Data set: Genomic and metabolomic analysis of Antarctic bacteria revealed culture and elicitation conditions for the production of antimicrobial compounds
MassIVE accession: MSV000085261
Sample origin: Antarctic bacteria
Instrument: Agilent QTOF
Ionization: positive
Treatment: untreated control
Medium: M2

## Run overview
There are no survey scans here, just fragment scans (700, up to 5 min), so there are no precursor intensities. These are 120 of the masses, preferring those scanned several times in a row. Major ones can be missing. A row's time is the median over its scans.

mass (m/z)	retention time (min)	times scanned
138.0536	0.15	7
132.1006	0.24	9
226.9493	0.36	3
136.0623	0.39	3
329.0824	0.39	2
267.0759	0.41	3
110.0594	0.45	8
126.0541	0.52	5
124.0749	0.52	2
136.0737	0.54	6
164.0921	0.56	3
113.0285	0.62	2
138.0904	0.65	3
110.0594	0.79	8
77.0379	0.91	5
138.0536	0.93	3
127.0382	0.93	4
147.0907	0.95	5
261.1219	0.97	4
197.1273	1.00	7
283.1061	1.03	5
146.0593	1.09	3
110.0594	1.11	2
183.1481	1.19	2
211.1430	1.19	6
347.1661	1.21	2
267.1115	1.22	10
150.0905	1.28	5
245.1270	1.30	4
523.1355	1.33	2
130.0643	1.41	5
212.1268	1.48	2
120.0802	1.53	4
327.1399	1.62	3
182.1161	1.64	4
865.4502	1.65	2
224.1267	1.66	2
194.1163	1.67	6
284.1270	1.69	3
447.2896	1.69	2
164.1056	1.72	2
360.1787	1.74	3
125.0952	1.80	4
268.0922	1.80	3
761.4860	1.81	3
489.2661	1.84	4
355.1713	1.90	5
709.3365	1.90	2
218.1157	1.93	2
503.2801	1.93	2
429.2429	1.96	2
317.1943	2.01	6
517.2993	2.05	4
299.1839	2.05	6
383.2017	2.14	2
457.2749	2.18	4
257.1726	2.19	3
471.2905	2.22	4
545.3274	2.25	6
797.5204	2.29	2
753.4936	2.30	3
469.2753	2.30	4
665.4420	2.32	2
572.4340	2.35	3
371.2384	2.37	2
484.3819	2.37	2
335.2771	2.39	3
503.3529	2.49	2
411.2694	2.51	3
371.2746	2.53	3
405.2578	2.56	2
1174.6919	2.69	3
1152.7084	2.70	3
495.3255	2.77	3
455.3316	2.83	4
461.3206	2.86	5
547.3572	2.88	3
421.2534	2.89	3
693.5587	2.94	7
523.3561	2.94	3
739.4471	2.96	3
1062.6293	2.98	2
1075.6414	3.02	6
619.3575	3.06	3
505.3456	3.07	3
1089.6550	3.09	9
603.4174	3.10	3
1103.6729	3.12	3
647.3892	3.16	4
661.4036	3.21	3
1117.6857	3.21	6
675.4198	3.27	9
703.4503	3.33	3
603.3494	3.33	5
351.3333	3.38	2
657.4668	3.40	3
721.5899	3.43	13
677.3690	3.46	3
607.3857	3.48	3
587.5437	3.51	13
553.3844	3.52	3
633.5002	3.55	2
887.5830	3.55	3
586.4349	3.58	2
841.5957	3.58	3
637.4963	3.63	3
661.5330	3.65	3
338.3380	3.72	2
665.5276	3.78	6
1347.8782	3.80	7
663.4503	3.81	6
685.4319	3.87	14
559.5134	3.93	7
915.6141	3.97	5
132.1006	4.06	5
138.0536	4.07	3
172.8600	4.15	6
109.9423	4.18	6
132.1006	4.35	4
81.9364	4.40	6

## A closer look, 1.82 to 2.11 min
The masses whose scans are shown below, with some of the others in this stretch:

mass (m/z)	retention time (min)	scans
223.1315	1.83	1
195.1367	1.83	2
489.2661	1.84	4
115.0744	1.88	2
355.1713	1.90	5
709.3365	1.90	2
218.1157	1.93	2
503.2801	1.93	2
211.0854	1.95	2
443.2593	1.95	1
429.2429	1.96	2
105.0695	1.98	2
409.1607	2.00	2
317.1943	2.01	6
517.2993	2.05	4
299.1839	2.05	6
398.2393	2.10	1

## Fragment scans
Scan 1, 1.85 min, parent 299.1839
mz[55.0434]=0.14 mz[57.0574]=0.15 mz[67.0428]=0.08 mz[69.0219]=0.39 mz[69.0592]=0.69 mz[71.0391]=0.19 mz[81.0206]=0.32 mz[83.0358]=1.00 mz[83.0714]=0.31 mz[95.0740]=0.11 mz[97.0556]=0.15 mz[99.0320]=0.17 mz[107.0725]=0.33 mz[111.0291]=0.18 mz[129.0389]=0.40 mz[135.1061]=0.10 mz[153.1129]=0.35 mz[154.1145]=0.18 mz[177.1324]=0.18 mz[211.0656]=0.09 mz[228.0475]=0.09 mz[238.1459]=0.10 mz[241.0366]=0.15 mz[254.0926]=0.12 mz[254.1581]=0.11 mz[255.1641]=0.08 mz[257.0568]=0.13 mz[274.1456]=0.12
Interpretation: The ion is C16H27O5+. This scan alone may not settle the call. Much of the strong signal is not assigned to this ion.

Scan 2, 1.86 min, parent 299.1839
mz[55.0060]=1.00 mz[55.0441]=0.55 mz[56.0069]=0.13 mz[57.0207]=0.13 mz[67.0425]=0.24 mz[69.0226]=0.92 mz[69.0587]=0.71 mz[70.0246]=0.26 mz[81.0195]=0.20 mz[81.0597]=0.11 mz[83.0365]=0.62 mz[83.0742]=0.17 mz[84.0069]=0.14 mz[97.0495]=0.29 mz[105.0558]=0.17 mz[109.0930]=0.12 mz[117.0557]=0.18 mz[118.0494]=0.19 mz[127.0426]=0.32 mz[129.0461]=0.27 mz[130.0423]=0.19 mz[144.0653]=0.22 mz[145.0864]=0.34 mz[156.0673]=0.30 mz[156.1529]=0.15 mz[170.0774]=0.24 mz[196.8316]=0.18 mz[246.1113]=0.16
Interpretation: Best ion formula, uncertain: C16H27O5+. This scan alone may not settle the call. Much of the strong signal is not assigned to this ion.

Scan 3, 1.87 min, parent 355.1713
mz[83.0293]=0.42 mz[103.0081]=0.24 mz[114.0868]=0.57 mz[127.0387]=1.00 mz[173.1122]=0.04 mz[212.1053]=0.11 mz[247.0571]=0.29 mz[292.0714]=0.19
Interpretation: The ion is C16H28NaO7+. This scan alone may not settle the call. Much of the strong signal is not assigned to this ion.

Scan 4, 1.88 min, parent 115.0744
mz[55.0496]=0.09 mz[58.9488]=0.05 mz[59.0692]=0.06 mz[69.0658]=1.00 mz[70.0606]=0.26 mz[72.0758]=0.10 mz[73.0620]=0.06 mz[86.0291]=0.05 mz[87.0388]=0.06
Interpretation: The ion is C6H11O2+. This scan alone may not settle the call.

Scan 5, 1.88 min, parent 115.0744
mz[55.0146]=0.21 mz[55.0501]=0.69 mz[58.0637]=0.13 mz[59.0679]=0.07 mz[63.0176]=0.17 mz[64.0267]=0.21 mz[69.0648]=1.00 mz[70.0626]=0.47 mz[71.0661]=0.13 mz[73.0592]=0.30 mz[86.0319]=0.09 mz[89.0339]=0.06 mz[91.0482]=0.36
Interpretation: Best ion formula, uncertain: C6H11O2+. Much of the strong signal is not assigned to this ion.

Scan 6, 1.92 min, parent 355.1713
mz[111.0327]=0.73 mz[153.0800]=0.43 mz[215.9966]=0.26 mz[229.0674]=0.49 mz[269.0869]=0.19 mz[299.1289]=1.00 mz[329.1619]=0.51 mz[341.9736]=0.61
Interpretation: The ion is C16H28NaO7+. This scan alone may not settle the call.

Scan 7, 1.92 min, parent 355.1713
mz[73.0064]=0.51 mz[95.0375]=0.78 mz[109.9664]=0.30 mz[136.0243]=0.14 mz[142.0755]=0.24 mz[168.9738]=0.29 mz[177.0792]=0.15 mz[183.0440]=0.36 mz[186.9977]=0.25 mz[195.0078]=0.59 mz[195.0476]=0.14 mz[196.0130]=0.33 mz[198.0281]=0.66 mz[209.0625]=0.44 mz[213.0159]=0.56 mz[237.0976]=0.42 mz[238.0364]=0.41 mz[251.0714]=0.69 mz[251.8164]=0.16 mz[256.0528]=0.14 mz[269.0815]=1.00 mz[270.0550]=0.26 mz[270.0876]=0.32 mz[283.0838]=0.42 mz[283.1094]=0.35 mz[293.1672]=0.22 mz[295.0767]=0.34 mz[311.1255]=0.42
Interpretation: The ion is C16H28NaO7+. This scan alone may not settle the call. Much of the strong signal is not assigned to this ion.

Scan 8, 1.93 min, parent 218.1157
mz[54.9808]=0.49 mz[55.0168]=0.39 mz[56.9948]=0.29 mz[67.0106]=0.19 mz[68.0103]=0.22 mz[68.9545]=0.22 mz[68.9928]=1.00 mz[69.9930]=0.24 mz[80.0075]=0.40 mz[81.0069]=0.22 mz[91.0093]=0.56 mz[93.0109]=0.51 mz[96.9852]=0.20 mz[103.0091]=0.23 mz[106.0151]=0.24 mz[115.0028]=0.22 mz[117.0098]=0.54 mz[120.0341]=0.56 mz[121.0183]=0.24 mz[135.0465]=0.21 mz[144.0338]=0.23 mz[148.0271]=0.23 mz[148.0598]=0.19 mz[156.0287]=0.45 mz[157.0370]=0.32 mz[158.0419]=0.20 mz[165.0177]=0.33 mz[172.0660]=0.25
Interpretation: Best ion formula, uncertain: C13H16NO2+. This scan alone may not settle the call. Much of the strong signal is not assigned to this ion.

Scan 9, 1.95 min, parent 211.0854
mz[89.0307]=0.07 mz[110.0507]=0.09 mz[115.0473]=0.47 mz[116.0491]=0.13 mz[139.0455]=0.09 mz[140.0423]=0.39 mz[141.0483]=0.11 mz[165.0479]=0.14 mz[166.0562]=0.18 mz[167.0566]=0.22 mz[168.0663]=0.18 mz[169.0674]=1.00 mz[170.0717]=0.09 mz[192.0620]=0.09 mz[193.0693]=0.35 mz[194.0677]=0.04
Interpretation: The ion is C13H11N2O+. This scan alone may not settle the call. Much of the strong signal is not assigned to this ion.

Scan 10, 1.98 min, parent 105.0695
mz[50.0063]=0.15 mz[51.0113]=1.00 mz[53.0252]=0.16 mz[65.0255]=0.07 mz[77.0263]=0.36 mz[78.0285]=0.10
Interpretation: Best ion formula, uncertain: C8H9+. Much of the strong signal is not assigned to this ion.

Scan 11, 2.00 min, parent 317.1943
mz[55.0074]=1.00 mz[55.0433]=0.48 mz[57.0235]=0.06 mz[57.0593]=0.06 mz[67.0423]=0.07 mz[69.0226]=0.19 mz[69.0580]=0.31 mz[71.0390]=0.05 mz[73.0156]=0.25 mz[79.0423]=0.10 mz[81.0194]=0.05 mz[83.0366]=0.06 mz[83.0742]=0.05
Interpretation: Best ion formula, uncertain: C16H29O6+. This scan alone may not settle the call. Much of the strong signal is not assigned to this ion.

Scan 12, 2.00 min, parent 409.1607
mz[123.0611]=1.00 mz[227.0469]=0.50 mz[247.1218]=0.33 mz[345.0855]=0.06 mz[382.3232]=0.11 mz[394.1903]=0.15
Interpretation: Best ion formula, uncertain: C22H26NaO6+. This scan alone may not settle the call.

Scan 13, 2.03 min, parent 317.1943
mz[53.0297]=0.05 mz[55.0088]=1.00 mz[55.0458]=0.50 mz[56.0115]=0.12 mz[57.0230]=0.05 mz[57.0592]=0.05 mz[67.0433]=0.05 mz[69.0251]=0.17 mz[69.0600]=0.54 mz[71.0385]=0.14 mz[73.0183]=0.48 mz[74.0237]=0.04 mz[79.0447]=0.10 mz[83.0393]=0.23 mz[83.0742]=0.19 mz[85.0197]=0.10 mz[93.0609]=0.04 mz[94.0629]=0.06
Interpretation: Best ion formula, uncertain: C16H29O6+. This scan alone may not settle the call. Much of the strong signal is not assigned to this ion.

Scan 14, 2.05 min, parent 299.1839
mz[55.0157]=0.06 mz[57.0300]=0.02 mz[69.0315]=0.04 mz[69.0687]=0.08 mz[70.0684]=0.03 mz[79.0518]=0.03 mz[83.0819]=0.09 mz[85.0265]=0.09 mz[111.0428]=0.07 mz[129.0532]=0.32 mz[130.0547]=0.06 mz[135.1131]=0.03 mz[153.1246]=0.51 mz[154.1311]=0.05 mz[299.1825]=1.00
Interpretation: The ion is C16H27O5+. This scan alone may not settle the call.

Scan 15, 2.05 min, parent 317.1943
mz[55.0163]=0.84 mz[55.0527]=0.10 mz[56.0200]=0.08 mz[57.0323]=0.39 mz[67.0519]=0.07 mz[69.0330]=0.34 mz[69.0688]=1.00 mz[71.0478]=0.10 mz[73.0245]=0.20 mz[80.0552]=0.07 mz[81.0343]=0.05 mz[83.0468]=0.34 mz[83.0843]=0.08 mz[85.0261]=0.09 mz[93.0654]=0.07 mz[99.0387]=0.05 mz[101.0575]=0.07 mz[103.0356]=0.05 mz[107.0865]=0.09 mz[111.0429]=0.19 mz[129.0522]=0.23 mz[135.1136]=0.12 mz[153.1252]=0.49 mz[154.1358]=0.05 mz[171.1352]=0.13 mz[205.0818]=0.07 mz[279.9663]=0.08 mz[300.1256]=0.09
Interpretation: Best ion formula, uncertain: C16H29O6+.
Peak formulas, by exact mass:
- 111.0429 C6H7O2+
- 107.0865 C8H11+
- 83.0843 C6H11+
- 81.0343 C5H5O+
- 71.0478 C4H7O+
- 69.0688 C5H9+
- 69.0330 C4H5O+
- 57.0323 C3H5O+
- 55.0527 C4H7+
- 55.0163 C3H3O+

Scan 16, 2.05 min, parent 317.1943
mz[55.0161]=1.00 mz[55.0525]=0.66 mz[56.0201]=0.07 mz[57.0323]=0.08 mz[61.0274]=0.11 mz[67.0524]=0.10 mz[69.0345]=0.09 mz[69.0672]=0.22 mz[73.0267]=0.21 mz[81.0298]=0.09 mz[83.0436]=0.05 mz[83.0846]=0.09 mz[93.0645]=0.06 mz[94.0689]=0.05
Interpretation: Best ion formula, uncertain: C16H29O6+.
Peak formulas, by exact mass:
- 83.0846 C6H11+
- 73.0267 C3H5O2+
- 69.0345 C4H5O+
- 67.0524 C5H7+
- 61.0274 C2H5O2+
- 57.0323 C3H5O+
- 55.0525 C4H7+
- 55.0161 C3H3O+

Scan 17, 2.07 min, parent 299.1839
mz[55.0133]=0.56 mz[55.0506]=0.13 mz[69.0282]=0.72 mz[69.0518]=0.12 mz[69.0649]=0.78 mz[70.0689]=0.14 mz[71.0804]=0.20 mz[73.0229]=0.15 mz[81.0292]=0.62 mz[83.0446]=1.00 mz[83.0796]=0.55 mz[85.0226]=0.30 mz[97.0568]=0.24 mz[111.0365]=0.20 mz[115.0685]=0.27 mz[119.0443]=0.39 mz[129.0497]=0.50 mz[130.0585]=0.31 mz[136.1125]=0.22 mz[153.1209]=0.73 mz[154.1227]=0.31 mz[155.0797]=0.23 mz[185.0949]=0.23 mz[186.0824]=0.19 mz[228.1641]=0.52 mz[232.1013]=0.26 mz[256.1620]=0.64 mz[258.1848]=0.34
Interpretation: The ion is C16H27O5+. This scan alone may not settle the call. Much of the strong signal is not assigned to this ion.

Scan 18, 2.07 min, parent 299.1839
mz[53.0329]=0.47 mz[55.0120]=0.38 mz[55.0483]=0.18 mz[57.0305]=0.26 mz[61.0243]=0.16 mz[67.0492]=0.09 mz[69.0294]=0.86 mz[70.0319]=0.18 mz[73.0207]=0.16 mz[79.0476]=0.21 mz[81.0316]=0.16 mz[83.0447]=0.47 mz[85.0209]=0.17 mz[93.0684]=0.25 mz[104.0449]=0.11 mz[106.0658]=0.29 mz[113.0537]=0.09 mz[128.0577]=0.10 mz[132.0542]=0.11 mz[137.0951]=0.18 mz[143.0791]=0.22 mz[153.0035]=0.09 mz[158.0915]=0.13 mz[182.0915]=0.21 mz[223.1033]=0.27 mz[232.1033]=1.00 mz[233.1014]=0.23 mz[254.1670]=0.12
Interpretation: The ion is C16H27O5+. This scan alone may not settle the call. Much of the strong signal is not assigned to this ion.

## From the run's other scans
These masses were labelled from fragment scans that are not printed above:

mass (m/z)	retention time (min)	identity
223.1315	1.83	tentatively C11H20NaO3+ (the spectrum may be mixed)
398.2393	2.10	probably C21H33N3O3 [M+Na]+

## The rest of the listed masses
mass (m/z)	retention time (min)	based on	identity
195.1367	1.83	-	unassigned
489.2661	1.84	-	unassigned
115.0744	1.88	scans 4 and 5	probably C6H11O2+
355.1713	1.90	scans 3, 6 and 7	probably C16H28NaO7+ (the spectrum may be mixed)
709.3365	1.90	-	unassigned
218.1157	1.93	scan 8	tentatively C13H16NO2+ (the spectrum may be mixed)
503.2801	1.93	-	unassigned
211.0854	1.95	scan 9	probably C13H11N2O+ (the spectrum may be mixed)
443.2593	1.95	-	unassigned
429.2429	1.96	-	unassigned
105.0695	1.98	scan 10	tentatively C8H9+ (the spectrum may be mixed)
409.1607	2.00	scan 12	tentatively C22H26NaO6+
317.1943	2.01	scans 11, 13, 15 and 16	tentatively C16H29O6+ (the spectrum may be mixed)
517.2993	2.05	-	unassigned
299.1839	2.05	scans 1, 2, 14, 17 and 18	probably C16H27O5+ (the spectrum may be mixed)